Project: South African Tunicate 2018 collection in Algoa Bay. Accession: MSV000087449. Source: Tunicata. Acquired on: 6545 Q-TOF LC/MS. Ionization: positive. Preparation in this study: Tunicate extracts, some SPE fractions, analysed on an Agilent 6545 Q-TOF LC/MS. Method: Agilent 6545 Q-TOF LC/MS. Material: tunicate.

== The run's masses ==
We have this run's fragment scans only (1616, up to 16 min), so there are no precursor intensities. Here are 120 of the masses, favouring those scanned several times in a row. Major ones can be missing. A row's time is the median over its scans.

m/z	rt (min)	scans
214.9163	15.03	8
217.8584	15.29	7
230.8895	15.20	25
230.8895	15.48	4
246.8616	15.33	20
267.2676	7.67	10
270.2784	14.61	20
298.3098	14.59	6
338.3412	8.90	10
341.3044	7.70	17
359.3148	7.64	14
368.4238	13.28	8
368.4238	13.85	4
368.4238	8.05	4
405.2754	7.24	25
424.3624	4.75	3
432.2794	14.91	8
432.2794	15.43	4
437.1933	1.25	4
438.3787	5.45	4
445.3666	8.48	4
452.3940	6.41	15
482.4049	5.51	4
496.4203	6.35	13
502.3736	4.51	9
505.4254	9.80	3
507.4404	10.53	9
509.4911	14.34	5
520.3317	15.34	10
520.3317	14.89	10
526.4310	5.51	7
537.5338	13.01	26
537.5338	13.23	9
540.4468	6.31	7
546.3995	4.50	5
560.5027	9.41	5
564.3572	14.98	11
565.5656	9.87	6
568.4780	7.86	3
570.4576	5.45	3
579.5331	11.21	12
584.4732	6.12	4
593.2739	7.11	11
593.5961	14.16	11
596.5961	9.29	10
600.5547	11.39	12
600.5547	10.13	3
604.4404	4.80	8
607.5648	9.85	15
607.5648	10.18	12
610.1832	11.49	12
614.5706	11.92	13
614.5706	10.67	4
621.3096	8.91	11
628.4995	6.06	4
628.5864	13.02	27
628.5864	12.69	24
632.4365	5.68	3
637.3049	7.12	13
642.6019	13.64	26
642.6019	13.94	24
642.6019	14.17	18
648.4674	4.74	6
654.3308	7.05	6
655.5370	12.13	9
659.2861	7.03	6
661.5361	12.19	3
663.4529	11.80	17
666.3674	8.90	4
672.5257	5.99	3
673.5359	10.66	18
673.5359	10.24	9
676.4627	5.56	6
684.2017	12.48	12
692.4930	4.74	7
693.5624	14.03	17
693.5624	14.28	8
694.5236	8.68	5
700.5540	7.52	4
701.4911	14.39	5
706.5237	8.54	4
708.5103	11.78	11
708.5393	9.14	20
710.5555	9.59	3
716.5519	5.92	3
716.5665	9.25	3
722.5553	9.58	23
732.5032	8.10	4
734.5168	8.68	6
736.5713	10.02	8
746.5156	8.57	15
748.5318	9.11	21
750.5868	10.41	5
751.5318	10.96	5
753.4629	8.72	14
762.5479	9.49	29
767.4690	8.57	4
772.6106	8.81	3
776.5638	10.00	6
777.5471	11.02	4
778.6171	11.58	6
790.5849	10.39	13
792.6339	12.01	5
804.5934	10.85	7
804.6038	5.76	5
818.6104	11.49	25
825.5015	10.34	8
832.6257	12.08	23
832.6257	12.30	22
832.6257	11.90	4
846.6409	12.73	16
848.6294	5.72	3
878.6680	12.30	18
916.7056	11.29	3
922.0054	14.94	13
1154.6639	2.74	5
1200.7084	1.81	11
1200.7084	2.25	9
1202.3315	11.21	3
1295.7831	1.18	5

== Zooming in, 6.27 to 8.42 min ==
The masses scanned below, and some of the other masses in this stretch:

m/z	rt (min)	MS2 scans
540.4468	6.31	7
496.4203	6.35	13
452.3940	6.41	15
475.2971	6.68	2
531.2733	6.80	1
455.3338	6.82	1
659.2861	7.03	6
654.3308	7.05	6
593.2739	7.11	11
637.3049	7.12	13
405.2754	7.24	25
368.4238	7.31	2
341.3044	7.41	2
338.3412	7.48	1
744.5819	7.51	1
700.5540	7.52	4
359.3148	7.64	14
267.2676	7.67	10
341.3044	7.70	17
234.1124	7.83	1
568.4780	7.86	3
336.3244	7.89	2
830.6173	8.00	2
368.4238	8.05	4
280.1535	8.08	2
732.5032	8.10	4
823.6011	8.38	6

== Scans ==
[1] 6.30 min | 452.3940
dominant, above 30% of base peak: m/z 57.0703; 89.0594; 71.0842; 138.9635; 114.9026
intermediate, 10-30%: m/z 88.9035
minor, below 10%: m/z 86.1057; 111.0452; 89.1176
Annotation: Likely formula C24H50O6 ([M+NH4]+, ion C24H54NO6+). Confidence 0.91. Class: Organooxygen compounds. This scan alone may not settle the call.
Ranked candidates for C24H50O6 [M+NH4]+: 49% CCCCCCCCCCCCCCOCCOCCOCCOCCOCCO; 51% something else
Fragment ions: 57.0703 C4H9+

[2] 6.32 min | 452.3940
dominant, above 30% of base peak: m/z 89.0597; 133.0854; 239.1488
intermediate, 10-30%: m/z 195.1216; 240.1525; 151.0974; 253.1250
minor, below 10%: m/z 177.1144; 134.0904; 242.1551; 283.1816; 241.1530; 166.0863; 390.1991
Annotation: Likely CCCCCCCCCCCCCCOCCOCCOCCOCCOCCO or a close isomer (C24H50O6, [M+NH4]+). Confidence 0.73.
Fragment ions: 239.1488 C10H23O6+; 195.1216 C8H19O5+

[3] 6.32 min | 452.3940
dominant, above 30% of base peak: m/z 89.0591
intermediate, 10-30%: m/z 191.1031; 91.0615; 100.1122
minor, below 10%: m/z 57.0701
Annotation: Likely formula C24H50O6 ([M+NH4]+, ion C24H54NO6+). Confidence 0.90. Class: Organooxygen compounds. This scan alone may not settle the call.
Ranked candidates for C24H50O6 [M+NH4]+: 44% CCCCCCCCCCCCCCOCCOCCOCCOCCOCCO; 56% something else
Fragment ions: 57.0701 C4H9+

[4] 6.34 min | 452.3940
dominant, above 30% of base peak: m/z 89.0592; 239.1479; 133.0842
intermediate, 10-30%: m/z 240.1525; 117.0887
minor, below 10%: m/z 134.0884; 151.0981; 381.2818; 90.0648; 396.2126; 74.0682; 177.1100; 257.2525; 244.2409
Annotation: Likely formula C24H50O6 ([M+NH4]+, ion C24H54NO6+). Confidence 0.92. Class: Organooxygen compounds. This scan alone may not settle the call.
Ranked candidates for C24H50O6 [M+NH4]+: 49% CCCCCCCCCCCCCCOCCOCCOCCOCCOCCO; 51% something else
Fragment ions: 239.1479 C10H23O6+

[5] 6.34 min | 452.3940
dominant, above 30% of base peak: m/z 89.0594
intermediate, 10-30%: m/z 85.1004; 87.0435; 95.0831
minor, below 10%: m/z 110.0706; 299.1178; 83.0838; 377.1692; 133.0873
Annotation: Likely formula C24H50O6 ([M+NH4]+, ion C24H54NO6+). Confidence 0.91. Class: Organooxygen compounds. This scan alone may not settle the call.
Ranked candidates for C24H50O6 [M+NH4]+: 49% CCCCCCCCCCCCCCOCCOCCOCCOCCOCCO; 51% something else
Fragment ions: 87.0435 C4H7O2+; 85.1004 C6H13+

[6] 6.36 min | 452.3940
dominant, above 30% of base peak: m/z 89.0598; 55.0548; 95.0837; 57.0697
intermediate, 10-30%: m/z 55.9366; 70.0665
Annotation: Likely formula C24H50O6 ([M+NH4]+, ion C24H54NO6+). Confidence 0.90. Class: Organooxygen compounds. This scan alone may not settle the call.
Ranked candidates for C24H50O6 [M+NH4]+: 49% CCCCCCCCCCCCCCOCCOCCOCCOCCOCCO; 51% something else
Fragment ions: 57.0697 C4H9+; 55.0548 C4H7+

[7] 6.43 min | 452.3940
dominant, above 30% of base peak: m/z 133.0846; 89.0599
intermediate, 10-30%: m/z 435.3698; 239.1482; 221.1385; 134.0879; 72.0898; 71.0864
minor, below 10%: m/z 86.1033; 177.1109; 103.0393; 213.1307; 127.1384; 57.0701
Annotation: Ion formula C24H54NO6+; adduct and structure open. Confidence 0.98. Class: Organooxygen compounds. This scan alone may not settle the call.
Fragment ions: 435.3698 C24H51O6+ (NH3 lost); 239.1482 C10H23O6+; 103.0393 C4H7O3+; 71.0864 C5H11+; 57.0701 C4H9+

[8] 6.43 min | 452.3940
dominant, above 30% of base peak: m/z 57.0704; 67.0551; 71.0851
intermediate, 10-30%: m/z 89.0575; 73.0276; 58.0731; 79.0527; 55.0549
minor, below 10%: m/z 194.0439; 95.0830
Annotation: Tentative composition C24H54NO6+. Confidence 0.57.
Ranked candidates for C24H50O6 [M+NH4]+: 43% CCCCCCCCCCCCCCOCCOCCOCCOCCOCCO; 57% something else
Fragment ions: 73.0276 C3H5O2+; 71.0851 C5H11+; 67.0551 C5H7+; 57.0704 C4H9+; 55.0549 C4H7+

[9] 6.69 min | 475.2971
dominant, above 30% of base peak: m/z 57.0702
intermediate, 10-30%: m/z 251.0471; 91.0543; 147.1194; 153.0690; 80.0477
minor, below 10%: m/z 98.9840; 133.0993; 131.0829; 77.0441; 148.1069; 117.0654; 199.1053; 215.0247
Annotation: Ion formula C28H44O4P+; adduct and structure open. This scan alone may not settle the call. Confidence 0.97.
Fragment ions: 251.0471 C12H12O4P+; 153.0690 C12H9+; 98.9840 H4O4P+; 91.0543 C7H7+; 57.0702 C4H9+

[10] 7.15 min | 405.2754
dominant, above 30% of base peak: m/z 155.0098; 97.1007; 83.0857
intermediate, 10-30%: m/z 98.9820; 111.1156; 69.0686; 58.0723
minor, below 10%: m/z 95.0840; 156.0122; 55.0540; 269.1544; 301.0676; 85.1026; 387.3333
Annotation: Low-mass fragments fit 97.1007 C7H13+, 83.0857 C6H11+, 55.0540 C4H7+. Candidate ion formulas, none certain: C21H42O5P+, score 0.11.

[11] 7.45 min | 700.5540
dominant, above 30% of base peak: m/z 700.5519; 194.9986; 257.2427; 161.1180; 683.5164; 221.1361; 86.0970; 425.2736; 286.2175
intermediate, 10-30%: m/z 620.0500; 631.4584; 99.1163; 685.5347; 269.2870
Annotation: Tentative composition C36H78NO11+. This scan alone may not settle the call.

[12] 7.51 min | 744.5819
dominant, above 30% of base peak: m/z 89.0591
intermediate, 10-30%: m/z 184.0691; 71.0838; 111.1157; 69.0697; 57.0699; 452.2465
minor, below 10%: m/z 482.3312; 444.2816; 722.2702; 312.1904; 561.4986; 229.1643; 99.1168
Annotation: Tentative composition C38H82NO12+. Confidence 0.57.
Fragment ions: 444.2816 C19H42NO10+; 99.1168 C7H15+; 89.0591 C4H9O2+; 69.0697 C5H9+; 57.0699 C4H9+

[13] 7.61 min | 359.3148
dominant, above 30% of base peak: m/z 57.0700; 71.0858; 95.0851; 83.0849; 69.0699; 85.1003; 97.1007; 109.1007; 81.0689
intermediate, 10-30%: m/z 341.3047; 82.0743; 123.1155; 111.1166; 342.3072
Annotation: MG 18:0, C21H42O4, [M+H]+ (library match). (monoacylglycerol).
Fragment ions: 341.3047 C21H41O3+ (H2O lost); 111.1166 C8H15+; 109.1007 C8H13+; 97.1007 C7H13+; 95.0851 C7H11+; 85.1003 C6H13+; 83.0849 C6H11+; 81.0689 C6H9+; 71.0858 C5H11+; 69.0699 C5H9+; 57.0700 C4H9+

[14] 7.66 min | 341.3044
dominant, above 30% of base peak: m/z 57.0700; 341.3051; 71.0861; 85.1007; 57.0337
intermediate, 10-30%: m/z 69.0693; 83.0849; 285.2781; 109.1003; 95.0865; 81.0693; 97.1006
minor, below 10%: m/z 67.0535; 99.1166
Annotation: Appears at about the same time as scan 13, and the two masses fit one molecule, C21H42O4, as [M+H]+ there and [M+H-H2O]+ here. That would make the ion C21H41O3+.
Fragment ions: 341.3051 C21H41O3+ (precursor); 285.2781 C18H37O2+ (C3H4O lost); 109.1003 C8H13+; 99.1166 C7H15+; 97.1006 C7H13+; 85.1007 C6H13+; 83.0849 C6H11+; 81.0693 C6H9+; 71.0861 C5H11+; 69.0693 C5H9+; 67.0535 C5H7+; 57.0700 C4H9+; 57.0337 C3H5O+

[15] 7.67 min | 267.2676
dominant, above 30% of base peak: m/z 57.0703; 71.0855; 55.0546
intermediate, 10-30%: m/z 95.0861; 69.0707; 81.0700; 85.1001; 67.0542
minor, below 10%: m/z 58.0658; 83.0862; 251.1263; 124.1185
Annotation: Ion formula C18H35O+; adduct and structure open. Confidence 1.00. Class: Fatty Acyls.
Fragment ions: 95.0861 C7H11+; 83.0862 C6H11+; 81.0700 C6H9+; 71.0855 C5H11+; 69.0707 C5H9+; 67.0542 C5H7+; 57.0703 C4H9+; 55.0546 C4H7+

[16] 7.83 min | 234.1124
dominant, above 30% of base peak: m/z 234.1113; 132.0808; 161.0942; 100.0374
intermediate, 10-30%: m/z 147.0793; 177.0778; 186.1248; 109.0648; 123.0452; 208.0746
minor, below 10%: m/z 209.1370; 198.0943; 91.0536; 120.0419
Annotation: Tentative composition C13H16NO3+.

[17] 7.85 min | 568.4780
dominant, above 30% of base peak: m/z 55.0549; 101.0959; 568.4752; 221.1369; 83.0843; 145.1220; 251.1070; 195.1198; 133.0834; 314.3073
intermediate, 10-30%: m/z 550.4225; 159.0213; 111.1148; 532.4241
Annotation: Tentative composition C30H66NO8+.

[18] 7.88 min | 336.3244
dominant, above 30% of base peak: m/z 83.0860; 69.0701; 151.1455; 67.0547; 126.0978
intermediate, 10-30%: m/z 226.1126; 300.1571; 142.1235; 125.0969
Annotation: Tentative composition C22H42NO+. This scan alone may not settle the call. Confidence 0.85.
Fragment ions: 142.1235 C8H16NO+; 125.0969 C8H13O+; 83.0860 C6H11+; 69.0701 C5H9+; 67.0547 C5H7+

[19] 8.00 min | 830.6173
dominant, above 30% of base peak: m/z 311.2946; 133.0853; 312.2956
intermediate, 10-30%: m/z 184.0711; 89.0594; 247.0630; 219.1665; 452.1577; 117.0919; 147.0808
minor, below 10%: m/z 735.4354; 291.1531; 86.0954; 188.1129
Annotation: Tentative composition C42H88NO14+. The call may need more than this one scan. Confidence 0.58.
Ranked candidates for C42H84O14 [M+NH4]+: 27% CCCCCCCCCCCCCCCCCC(=O)OCCOCCOCCOCCOCCOCCOCCOCCOCCOCCOCCOCCO; 73% something else
Fragment ions: 311.2946 C20H39O2+; 147.0808 C10H11O+; 133.0853 C6H13O3+; 117.0919 C6H13O2+; 89.0594 C4H9O2+

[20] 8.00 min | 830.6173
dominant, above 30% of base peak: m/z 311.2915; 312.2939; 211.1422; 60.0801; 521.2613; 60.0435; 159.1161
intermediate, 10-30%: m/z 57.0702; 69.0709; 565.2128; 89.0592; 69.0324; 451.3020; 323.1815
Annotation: Low-mass fragments fit 159.1161 C12H15+, 89.0592 C4H9O2+, 60.0801 C3H10N+, 60.0435 C2H6NO+, 57.0702 C4H9+. Often a marker: 89.0592 (polyethylene glycol unit); isomers are possible.

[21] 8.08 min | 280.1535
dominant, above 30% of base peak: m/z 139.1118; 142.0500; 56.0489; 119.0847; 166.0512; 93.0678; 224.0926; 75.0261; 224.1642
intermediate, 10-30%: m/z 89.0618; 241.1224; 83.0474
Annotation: Tentative composition C15H22NO4+. This scan alone may not settle the call. Confidence 0.84.
Fragment ions: 224.1642 C13H22NO2+ (C2O2 lost); 224.0926 C11H14NO4+ (C4H8 lost); 142.0500 C6H8NO3+; 139.1118 C9H15O+; 119.0847 C9H11+; 56.0489 C3H6N+

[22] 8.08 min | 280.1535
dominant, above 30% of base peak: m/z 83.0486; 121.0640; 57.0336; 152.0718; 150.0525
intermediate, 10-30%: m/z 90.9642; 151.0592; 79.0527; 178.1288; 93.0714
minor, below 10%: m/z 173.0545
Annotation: Tentative composition C15H22NO4+. Confidence 0.86.
Fragment ions: 121.0640 C8H9O+; 83.0486 C5H7O+; 57.0336 C3H5O+

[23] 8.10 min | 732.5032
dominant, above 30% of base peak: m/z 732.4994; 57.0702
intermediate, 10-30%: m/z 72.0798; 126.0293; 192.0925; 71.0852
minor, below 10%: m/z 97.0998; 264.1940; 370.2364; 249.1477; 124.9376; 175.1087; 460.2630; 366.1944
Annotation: Low-mass fragments fit 71.0852 C5H11+, 57.0702 C4H9+.

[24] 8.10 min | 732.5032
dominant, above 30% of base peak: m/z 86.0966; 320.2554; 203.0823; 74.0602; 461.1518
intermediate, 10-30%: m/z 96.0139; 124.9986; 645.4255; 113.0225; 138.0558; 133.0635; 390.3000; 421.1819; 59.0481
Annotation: Low-mass fragments fit 113.0225 C5H5O3+, 86.0966 C5H12N+, 74.0602 C3H8NO+. Often a marker: 86.0966 (leucine or isoleucine immonium); isomers are possible.

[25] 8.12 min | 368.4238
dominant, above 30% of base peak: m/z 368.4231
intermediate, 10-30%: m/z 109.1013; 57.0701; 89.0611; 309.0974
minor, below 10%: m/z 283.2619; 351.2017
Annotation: Ion formula C25H54N+; adduct and structure open. This scan alone may not settle the call.

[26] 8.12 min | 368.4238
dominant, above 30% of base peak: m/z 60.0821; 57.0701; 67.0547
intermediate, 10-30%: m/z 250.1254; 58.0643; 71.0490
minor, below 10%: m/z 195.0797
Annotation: Tentative composition C25H54N+. This scan alone may not settle the call.

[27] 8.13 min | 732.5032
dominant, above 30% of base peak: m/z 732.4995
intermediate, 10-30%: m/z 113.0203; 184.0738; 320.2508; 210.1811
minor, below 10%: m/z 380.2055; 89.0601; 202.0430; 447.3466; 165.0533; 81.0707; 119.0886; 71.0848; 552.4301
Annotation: Low-mass fragments fit 89.0601 C4H9O2+, 81.0707 C6H9+, 71.0848 C5H11+. Often a marker: 89.0601 (polyethylene glycol unit); isomers are possible.

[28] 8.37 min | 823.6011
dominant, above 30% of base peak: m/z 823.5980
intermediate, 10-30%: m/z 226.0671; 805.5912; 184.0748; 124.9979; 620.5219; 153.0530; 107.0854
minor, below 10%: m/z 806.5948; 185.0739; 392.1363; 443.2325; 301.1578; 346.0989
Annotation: Losses from the precursor: H2O to 805.5912, C8H13NO5 to 620.5219. Low-mass fragments fit 107.0854 C8H11+.

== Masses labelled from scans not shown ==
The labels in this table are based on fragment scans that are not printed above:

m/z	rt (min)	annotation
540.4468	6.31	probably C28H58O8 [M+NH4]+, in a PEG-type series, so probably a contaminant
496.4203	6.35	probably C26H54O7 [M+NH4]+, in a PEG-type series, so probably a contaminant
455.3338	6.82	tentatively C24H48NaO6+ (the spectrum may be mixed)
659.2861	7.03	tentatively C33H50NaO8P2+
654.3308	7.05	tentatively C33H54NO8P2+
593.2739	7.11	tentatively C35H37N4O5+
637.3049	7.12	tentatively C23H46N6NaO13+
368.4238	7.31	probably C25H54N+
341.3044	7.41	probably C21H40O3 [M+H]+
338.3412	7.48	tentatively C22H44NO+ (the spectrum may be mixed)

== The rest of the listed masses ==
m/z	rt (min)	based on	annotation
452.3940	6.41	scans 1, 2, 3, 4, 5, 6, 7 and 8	likely CCCCCCCCCCCCCCOCCOCCOCCOCCOCCO or an isomer, C24H50O6 [M+NH4]+, usually a lab contaminant
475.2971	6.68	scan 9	probably C28H44O4P+
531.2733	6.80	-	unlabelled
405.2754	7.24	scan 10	unlabelled
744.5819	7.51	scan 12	tentatively C38H82NO12+
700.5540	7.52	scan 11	tentatively C36H78NO11+
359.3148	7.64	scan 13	putatively MG 18:0, C21H42O4 [M+H]+
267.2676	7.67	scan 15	C18H35O+
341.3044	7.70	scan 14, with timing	probably [M+H-H2O]+ of the molecule that gives 359.3148 (putatively MG 18:0)
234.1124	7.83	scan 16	tentatively C13H16NO3+
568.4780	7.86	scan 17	tentatively C30H66NO8+
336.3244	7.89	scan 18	tentatively C22H42NO+
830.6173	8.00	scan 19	tentatively C42H88NO14+
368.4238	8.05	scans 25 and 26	probably C25H54N+
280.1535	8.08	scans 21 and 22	tentatively C15H22NO4+
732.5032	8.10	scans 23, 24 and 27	unlabelled
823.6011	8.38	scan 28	unlabelled

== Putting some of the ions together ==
- At 7.64 min, 2 masses probably come from one molecule, putatively MG 18:0 (C21H42O4): 359.3148 [M+H]+ and 341.3044 [M+H-H2O]+.